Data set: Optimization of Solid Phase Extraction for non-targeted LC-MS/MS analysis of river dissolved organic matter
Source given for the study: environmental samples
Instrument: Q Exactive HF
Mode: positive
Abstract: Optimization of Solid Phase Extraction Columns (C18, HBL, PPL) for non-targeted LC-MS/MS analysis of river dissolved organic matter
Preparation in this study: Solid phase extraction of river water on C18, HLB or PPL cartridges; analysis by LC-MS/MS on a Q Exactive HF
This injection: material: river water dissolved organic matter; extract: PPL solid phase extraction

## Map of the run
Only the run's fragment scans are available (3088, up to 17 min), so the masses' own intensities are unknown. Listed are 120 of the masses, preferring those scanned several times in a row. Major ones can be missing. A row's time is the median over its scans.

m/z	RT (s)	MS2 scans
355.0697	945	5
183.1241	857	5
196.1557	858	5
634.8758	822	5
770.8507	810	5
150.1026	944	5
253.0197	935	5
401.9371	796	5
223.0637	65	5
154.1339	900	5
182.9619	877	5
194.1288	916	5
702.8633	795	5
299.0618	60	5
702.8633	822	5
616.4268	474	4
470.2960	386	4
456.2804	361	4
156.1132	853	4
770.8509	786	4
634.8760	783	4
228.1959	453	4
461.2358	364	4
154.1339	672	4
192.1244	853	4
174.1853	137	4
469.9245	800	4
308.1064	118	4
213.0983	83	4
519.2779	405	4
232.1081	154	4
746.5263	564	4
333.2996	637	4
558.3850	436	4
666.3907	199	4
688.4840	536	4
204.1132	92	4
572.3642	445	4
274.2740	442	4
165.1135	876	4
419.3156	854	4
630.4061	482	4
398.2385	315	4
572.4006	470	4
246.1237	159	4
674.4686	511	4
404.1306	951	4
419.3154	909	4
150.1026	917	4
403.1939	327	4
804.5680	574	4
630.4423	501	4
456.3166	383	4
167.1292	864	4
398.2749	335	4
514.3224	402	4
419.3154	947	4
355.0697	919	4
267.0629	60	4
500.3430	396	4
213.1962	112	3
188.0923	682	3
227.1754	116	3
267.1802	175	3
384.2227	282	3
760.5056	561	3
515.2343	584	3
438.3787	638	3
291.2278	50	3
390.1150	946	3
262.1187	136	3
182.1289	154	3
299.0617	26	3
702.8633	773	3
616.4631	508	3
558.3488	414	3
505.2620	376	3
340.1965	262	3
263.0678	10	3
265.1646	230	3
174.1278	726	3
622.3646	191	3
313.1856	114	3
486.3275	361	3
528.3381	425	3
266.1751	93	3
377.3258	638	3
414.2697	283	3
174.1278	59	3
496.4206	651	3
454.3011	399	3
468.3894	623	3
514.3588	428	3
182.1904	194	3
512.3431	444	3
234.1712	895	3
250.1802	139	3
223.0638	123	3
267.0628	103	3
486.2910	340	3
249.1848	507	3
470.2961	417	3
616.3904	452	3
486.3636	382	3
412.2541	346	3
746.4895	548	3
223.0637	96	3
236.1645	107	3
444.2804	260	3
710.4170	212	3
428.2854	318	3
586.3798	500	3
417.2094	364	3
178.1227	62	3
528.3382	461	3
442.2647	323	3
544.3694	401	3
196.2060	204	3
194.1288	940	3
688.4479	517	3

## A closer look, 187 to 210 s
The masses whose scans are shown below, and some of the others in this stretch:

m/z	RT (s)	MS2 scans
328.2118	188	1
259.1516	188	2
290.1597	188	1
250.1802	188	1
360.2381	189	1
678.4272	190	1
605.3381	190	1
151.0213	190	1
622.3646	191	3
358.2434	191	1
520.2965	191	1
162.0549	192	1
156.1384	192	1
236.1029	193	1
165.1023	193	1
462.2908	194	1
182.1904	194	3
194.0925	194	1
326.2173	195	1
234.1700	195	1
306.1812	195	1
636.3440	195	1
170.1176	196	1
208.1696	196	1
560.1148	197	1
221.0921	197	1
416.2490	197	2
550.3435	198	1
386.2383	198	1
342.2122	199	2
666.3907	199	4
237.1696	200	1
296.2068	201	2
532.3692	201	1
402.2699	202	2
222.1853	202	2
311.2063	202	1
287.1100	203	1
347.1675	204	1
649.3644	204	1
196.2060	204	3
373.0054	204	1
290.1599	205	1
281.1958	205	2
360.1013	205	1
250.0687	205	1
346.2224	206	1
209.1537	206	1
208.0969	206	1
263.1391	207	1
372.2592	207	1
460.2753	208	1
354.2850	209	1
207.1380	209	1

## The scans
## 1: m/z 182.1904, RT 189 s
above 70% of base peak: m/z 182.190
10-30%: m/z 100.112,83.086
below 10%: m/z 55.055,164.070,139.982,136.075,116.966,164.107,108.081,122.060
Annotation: Ion formula C12H24N+; adduct and structure open.
Assigned peaks:
55.055 C4H7+ (C8H17N lost)
83.086 C6H11+ (C6H13N lost)
100.112 C6H14N+ (C6H10 lost)
182.190 C12H24N+ (precursor)

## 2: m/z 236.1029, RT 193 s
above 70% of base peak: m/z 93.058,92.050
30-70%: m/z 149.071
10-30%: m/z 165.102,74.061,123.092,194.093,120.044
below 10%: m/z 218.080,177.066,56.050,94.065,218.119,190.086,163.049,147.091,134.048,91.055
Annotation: C11H14N3O3+; most likely C11H13N3O3 as [M+H]+. No structure assigned.
Assigned peaks:
56.050 C3H6N+ (C8H8N2O3 lost)
74.061 C3H8NO+ (C8H6N2O2 lost)
92.050 C6H6N+ (C5H8N2O3 lost)
93.058 C6H7N+•
94.065 C6H8N+ (C5H6N2O3 lost)
120.044 C7H6NO+ (C4H8N2O2 lost)
123.092 C7H11N2+ (C4H3NO3 lost)
149.071 C8H9N2O+ (C3H5NO2 lost)
163.049 C8H7N2O2+ (C3H7NO lost)
165.102 C9H13N2O+ (C2HNO2 lost)
177.066 C9H9N2O2+ (C2H5NO lost)
194.093 C9H12N3O2+ (C2H2O lost)

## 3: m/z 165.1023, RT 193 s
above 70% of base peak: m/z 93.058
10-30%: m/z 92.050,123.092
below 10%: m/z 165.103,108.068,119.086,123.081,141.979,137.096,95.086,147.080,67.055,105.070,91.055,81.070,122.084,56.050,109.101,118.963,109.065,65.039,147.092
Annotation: Ion formula C9H13N2O+; adduct and structure open. Likely class: Benzene and substituted derivatives.
Assigned peaks:
92.050 C6H6N+ (C3H7NO lost)
93.058 C6H7N+•
123.092 C7H11N2+ (C2H2O lost)
165.103 C9H13N2O+ (precursor)

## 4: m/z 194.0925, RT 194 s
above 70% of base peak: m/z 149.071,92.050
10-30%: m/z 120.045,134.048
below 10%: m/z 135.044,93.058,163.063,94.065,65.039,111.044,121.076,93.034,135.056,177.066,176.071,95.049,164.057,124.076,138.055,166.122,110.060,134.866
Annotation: Ion formula C9H12N3O2+; adduct and structure open.
Assigned peaks:
65.039 C5H5+ (C4H7N3O2 lost)
92.050 C6H6N+ (C3H6N2O2 lost)
94.065 C6H8N+ (C3H4N2O2 lost)
111.044 C6H7O2+ (C3H5N3 lost)
120.045 C7H6NO+ (C2H6N2O lost)
134.048 C7H6N2O+•
135.044 C8H7O2+ (CH5N3 lost)
149.071 C8H9N2O+ (CH3NO lost)

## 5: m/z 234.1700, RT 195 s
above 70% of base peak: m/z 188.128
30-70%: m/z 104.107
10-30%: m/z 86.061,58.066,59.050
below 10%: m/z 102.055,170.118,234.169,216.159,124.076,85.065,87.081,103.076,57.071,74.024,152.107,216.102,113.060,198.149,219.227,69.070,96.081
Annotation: Tentatively N-(3-ethoxypropyl)-2,4-dihydroxy-3,3-dimethylbutanamide, CCOCCCNC(=O)C(O)C(C)(C)CO (C11H23NO4, [M+H]+). Likely class: Organooxygen compounds.
Assigned peaks:
58.066 C3H8N+ (C8H16O4 lost)
59.050 C3H7O+ (C8H17NO3 lost)
85.065 C5H9O+ (C6H15NO3 lost)
86.061 C4H8NO+ (C7H16O3 lost)
87.081 C5H11O+ (C6H13NO3 lost)
102.055 C4H8NO2+ (C7H16O2 lost)
103.076 C5H11O2+ (C6H13NO2 lost)
104.107 C5H14NO+ (C6H10O3 lost)
124.076 C7H10NO+
170.118 C9H16NO2+
188.128 C9H18NO3+ (C2H6O lost)
216.159 C11H22NO3+ (H2O lost)
234.169 C11H24NO4+ (precursor)
Candidates for C11H23NO4 [M+H]+, with the chance of each:
N-(3-ethoxypropyl)-2,4-dihydroxy-3,3-dimethylbutanamide, CCOCCCNC(=O)C(O)C(C)(C)CO, p=0.67
2,4-dihydroxy-N-(4-hydroxypentyl)-3,3-dimethylbutanamide, CC(O)CCCNC(=O)C(O)C(C)(C)CO, p=0.05
something else, p=0.28

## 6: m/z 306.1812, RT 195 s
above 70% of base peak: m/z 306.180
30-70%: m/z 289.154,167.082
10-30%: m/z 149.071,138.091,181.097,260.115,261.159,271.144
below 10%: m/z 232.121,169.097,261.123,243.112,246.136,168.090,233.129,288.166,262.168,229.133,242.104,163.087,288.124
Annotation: Tentative composition C16H24N3O3+.
Assigned peaks:
138.091 C8H12NO+ (C8H12N2O2 lost)
149.071 C8H9N2O+ (C8H15NO2 lost)
163.087 C9H11N2O+ (C7H13NO2 lost)
167.082 C8H11N2O2+ (C8H13NO lost)
169.097 C8H13N2O2+ (C8H11NO lost)
181.097 C9H13N2O2+ (C7H11NO lost)
232.121 C13H16N2O2+•
233.129 C13H17N2O2+ (C3H7NO lost)
243.112 C14H15N2O2+
261.123 C14H17N2O3+ (C2H7N lost)
271.144 C16H19N2O2+ (H2O + NH3 lost)
289.154 C16H21N2O3+ (NH3 lost)
306.180 C16H24N3O3+ (precursor)

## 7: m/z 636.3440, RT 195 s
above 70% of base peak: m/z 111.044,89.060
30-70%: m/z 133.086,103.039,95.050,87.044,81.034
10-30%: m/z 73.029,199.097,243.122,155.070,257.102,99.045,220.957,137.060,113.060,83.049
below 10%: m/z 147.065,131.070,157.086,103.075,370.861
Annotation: C26H54NO16+; most likely C26H50O16 as [M+NH4]+. No structure assigned.
Assigned peaks:
73.029 C3H5O2+
81.034 C5H5O+
83.049 C5H7O+
87.044 C4H7O2+
89.060 C4H9O2+
95.050 C6H7O+
99.045 C5H7O2+
103.039 C4H7O3+
103.075 C5H11O2+
111.044 C6H7O2+
113.060 C6H9O2+
131.070 C6H11O3+
133.086 C6H13O3+
137.060 C8H9O2+
147.065 C6H11O4+
155.070 C8H11O3+
157.086 C8H13O3+
199.097 C10H15O4+
243.122 C12H19O5+
257.102 C12H17O6+

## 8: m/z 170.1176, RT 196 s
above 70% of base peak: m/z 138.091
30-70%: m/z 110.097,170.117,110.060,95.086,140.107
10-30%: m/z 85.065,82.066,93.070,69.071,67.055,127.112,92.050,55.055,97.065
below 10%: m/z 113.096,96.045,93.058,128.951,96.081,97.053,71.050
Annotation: Ion formula C9H16NO2+; adduct and structure open.
Assigned peaks:
55.055 C4H7+ (C5H9NO2 lost)
67.055 C5H7+ (C4H9NO2 lost)
69.071 C5H9+ (C4H7NO2 lost)
71.050 C4H7O+ (C5H9NO lost)
82.066 C5H8N+ (C4H8O2 lost)
85.065 C5H9O+ (C4H7NO lost)
92.050 C6H6N+
93.070 C7H9+ (C2H7NO2 lost)
95.086 C7H11+ (C2H5NO2 lost)
96.045 C5H6NO+ (C4H10O lost)
96.081 C6H10N+ (C3H6O2 lost)
97.065 C6H9O+ (C3H7NO lost)
110.060 C6H8NO+ (C3H8O lost)
110.097 C7H12N+ (C2H4O2 lost)
113.096 C7H13O+ (C2H3NO lost)
127.112 C8H15O+ (HNCO lost)
138.091 C8H12NO+ (CH4O lost)
140.107 C8H14NO+ (CH2O lost)
170.117 C9H16NO2+ (precursor)

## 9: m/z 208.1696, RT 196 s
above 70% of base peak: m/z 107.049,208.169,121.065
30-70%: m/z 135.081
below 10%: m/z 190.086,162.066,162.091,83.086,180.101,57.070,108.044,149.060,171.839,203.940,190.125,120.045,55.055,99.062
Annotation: Ion formula C13H22NO+; adduct and structure open. Likely class: Benzene and substituted derivatives.
Assigned peaks:
107.049 C7H7O+ (C6H15N lost)
121.065 C8H9O+ (C5H13N lost)
135.081 C9H11O+ (C4H11N lost)
208.169 C13H22NO+ (precursor)

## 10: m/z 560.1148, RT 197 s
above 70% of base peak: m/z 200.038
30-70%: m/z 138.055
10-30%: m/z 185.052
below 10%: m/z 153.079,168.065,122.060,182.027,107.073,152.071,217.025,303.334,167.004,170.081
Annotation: Tentative composition C22H24F2N3O10S+.
Assigned peaks:
138.055 C7H8NO2+

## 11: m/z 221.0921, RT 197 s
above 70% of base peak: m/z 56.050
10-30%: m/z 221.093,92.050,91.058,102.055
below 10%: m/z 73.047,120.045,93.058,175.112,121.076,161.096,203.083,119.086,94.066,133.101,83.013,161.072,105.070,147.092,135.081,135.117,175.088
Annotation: C11H13N2O3+; most likely C11H12N2O3 as [M+H]+. No structure assigned.
Assigned peaks:
56.050 C3H6N+ (C8H7NO3 lost)
92.050 C6H6N+ (C5H7NO3 lost)
102.055 C4H8NO2+ (C7H5NO lost)
120.045 C7H6NO+ (C4H7NO2 lost)
121.076 C7H9N2+ (C4H4O3 lost)
221.093 C11H13N2O3+ (precursor)
Candidates for C11H12N2O3 [M+H]+, with the chance of each:
1-(phenylcarbamoyl)azetidine-2-carboxylic acid, O=C(O)C1CCN1C(=O)Nc1ccccc1, p=0.18
something else, p=0.82

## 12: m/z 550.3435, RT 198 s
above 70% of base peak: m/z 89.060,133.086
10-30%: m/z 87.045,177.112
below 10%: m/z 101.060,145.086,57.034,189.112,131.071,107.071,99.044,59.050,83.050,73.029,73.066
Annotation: [M+NH4]+ of C23H48O13; a weak lead is OCCOCCOCCOCC(COCCOCCO)(COCCOCCO)COCCOCCO or something close to it.
Assigned peaks:
57.034 C3H5O+
87.045 C4H7O2+
89.060 C4H9O2+
101.060 C5H9O2+
133.086 C6H13O3+
145.086 C7H13O3+
177.112 C8H17O4+

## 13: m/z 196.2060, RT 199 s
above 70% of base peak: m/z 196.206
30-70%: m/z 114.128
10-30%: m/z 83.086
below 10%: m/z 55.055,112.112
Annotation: Tentatively N,N-Dicyclohexylmethylamine, CN(C1CCCCC1)C1CCCCC1 (C13H25N, [M+H]+). Likely class: Organonitrogen compounds.
Assigned peaks:
55.055 C4H7+ (C9H19N lost)
83.086 C6H11+ (C7H15N lost)
114.128 C7H16N+ (C6H10 lost)
196.206 C13H26N+ (precursor)
Candidates for C13H25N [M+H]+, with the chance of each:
N,N-Dicyclohexylmethylamine, CN(C1CCCCC1)C1CCCCC1, p=0.60
N-hept-6-enylcyclohexanamine, C=CCCCCCNC1CCCCC1, p=0.07
something else, p=0.33

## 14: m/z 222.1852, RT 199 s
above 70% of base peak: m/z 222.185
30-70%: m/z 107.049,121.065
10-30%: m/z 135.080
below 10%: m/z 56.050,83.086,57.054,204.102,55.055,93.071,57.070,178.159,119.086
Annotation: Ion formula C14H24NO+; adduct and structure open. Likely class: Benzene and substituted derivatives.
Assigned peaks:
56.050 C3H6N+ (C11H18O lost)
107.049 C7H7O+ (C7H17N lost)
121.065 C8H9O+ (C6H15N lost)
135.080 C9H11O+ (C5H13N lost)
222.185 C14H24NO+ (precursor)

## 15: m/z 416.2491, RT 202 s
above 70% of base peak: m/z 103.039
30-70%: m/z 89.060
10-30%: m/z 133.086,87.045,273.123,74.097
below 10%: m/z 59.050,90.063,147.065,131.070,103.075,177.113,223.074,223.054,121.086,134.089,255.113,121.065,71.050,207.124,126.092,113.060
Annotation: C17H38NO10+; most likely C17H34O10 as [M+NH4]+. No structure assigned.
Assigned peaks:
59.050 C3H7O+
87.045 C4H7O2+
89.060 C4H9O2+
103.039 C4H7O3+
103.075 C5H11O2+
131.070 C6H11O3+
133.086 C6H13O3+
147.065 C6H11O4+
Candidates for C17H34O10 [M+NH4]+, with the chance of each:
COC(=O)COCCOCCOCCOCCOCCOCCOCCO, p=0.37
O=C(O)CCOCCOCCOCCOCCOCCOCCOCCO, p=0.07
something else, p=0.56

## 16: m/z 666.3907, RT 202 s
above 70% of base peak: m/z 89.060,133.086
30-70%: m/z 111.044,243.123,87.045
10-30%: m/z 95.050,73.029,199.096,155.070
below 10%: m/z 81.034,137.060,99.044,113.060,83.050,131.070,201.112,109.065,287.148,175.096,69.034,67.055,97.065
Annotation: C28H60NO16+; most likely C14H28O8 as [2M+NH4]+. No structure assigned. Likely class: Carboxylic acids and derivatives. Another ion of the same compound would help confirm this.
Assigned peaks:
73.029 C3H5O2+
81.034 C5H5O+
83.050 C5H7O+
87.045 C4H7O2+
89.060 C4H9O2+
95.050 C6H7O+
99.044 C5H7O2+
109.065 C7H9O+
111.044 C6H7O2+
113.060 C6H9O2+
131.070 C6H11O3+
133.086 C6H13O3+
137.060 C8H9O2+
155.070 C8H11O3+
199.096 C10H15O4+
201.112 C10H17O4+
243.123 C12H19O5+

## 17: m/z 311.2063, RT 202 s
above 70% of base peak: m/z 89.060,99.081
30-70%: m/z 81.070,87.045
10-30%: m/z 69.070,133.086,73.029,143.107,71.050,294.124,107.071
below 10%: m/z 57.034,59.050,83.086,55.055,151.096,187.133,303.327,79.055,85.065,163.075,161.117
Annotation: C14H31O7+; most likely C14H30O7 as [M+H]+. No structure assigned.
Assigned peaks:
55.055 C4H7+
57.034 C3H5O+
59.050 C3H7O+
69.070 C5H9+
71.050 C4H7O+
73.029 C3H5O2+
81.070 C6H9+
83.086 C6H11+
87.045 C4H7O2+
89.060 C4H9O2+
99.081 C6H11O+
107.071 C4H11O3+
133.086 C6H13O3+ (C8H18O4 lost)
143.107 C8H15O2+
151.096 C6H15O4+ (C8H16O3 lost)
Candidates for C14H30O7 [M+H]+, with the chance of each:
CCC(CO)(COCCO)COCCOCCOCCO (in silico), p=0.16
CCC(CO)(CO)COCCOCCOCCOCCO, p=0.07
something else, p=0.77

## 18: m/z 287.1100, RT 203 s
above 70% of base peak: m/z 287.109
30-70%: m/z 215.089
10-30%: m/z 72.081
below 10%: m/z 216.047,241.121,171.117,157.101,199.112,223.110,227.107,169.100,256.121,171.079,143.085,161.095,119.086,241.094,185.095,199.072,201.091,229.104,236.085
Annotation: Ion formula C11H20NaO7+; adduct and structure open. Another ion of the same compound would help confirm this.

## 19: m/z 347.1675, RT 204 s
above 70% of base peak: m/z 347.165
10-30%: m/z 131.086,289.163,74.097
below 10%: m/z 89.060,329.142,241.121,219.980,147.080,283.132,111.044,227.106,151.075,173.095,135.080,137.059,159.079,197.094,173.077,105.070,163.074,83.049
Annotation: Fragments with one fitting formula: 147.080 C10H11O+, 135.080 C9H11O+, 131.086 C10H11+, 111.044 C6H7O2+, 105.070 C8H9+, 89.060 C4H9O2+, 83.049 C5H7O+. Possible markers: 89.060 (polyethylene glycol unit).

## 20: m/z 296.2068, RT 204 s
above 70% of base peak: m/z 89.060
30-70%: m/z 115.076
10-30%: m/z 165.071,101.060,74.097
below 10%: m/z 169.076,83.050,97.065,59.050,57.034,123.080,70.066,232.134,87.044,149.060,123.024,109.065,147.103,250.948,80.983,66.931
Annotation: Tentative composition C13H30NO6+.
Assigned peaks:
57.034 C3H5O+
59.050 C3H7O+
70.066 C4H8N+
74.097 C4H12N+
83.050 C5H7O+
87.044 C4H7O2+
89.060 C4H9O2+
97.065 C6H9O+
101.060 C5H9O2+
109.065 C7H9O+
115.076 C6H11O2+
123.080 C8H11O+
147.103 C7H15O3+ (C6H15NO3 lost)
149.060 C9H9O2+

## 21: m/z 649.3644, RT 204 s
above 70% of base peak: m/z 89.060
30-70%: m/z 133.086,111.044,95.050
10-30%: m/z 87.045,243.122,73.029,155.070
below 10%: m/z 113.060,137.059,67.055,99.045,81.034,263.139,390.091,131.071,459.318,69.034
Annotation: Appears at about the same time as scan 16, and together they fit one molecule, C14H28O8, as [2M+NH4]+ there and [2M+H]+ here. The ion is then C28H57O16+.
Assigned peaks:
67.055 C5H7+
69.034 C4H5O+
73.029 C3H5O2+
81.034 C5H5O+
87.045 C4H7O2+
89.060 C4H9O2+
95.050 C6H7O+
99.045 C5H7O2+
111.044 C6H7O2+
113.060 C6H9O2+
131.071 C6H11O3+
133.086 C6H13O3+
137.059 C8H9O2+
155.070 C8H11O3+
243.122 C12H19O5+

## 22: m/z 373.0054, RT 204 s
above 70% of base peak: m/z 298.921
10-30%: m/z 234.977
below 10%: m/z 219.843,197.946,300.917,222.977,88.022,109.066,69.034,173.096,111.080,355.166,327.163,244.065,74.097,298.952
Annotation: Likely inorganic or metal-containing ion.

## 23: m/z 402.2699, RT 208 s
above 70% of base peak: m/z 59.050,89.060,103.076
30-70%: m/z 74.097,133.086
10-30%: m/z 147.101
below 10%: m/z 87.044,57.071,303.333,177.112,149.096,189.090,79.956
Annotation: Ion formula C17H40NO9+; adduct and structure open. Likely class: Organooxygen compounds.
Assigned peaks:
57.071 C4H9+
59.050 C3H7O+
87.044 C4H7O2+
89.060 C4H9O2+
103.076 C5H11O2+
133.086 C6H13O3+
147.101 C7H15O3+
149.096 C10H13O+
177.112 C8H17O4+

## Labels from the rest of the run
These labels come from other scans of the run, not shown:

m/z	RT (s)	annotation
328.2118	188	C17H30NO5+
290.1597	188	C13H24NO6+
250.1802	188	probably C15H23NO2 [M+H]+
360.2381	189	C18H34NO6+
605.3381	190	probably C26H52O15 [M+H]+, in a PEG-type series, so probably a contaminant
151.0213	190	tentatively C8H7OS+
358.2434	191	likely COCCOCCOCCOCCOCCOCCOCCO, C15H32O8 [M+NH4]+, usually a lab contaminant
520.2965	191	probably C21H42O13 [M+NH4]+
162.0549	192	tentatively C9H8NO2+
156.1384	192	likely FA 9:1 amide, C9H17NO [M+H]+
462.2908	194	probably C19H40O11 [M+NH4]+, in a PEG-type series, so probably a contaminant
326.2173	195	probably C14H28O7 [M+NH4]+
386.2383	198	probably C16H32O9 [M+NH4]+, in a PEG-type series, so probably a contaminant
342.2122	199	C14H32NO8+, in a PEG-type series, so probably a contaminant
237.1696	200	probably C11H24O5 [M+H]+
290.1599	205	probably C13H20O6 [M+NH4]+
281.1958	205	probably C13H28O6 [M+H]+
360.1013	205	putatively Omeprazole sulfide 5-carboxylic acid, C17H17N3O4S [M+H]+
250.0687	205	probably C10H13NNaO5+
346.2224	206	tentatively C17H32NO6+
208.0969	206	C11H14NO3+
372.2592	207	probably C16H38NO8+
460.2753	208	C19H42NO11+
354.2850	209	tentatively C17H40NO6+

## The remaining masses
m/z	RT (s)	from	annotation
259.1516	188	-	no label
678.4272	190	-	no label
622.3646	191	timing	probably [M+NH4]+ of the molecule that gives 605.3381 (C26H52O15), in a PEG-type series, so probably a contaminant
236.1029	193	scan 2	probably C11H13N3O3 [M+H]+
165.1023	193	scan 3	C9H13N2O+
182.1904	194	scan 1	C12H24N+
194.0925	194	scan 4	C9H12N3O2+
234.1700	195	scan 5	tentatively N-(3-ethoxypropyl)-2,4-dihydroxy-3,3-dimethylbutanamide, C11H23NO4 [M+H]+
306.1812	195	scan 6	tentatively C16H24N3O3+
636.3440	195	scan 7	probably C26H50O16 [M+NH4]+
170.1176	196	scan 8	C9H16NO2+
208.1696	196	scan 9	C13H22NO+
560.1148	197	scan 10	tentatively C22H24F2N3O10S+
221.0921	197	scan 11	probably C11H12N2O3 [M+H]+
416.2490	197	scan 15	probably C17H34O10 [M+NH4]+
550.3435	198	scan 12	tentatively OCCOCCOCCOCC(COCCOCCO)(COCCOCCO)COCCOCCO or an isomer, C23H48O13 [M+NH4]+, usually a lab contaminant
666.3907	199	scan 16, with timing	probably [2M+NH4]+ of the molecule that gives 649.3644 (C14H28O8), in a PEG-type series, so probably a contaminant
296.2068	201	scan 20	tentatively C13H30NO6+
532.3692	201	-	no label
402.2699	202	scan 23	C17H40NO9+
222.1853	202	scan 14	C14H24NO+
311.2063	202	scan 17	probably C14H30O7 [M+H]+
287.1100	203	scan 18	probably C11H20NaO7+
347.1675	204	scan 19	no label
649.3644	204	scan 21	probably C14H28O8 [2M+H]+, in a PEG-type series, so probably a contaminant
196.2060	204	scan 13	tentatively N,N-Dicyclohexylmethylamine, C13H25N [M+H]+, usually a lab contaminant
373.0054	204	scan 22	probably an inorganic or metal-containing ion
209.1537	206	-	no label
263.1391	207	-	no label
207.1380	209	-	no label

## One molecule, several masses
- At 190 s, 2 masses probably come from one molecule, C26H52O15, in a PEG-type series, so probably a contaminant: 605.3381 [M+H]+ and 622.3646 [M+NH4]+.
- At 204 s, 2 masses probably come from one molecule, C14H28O8, in a PEG-type series, so probably a contaminant: 649.3644 [2M+H]+ and 666.3907 [2M+NH4]+.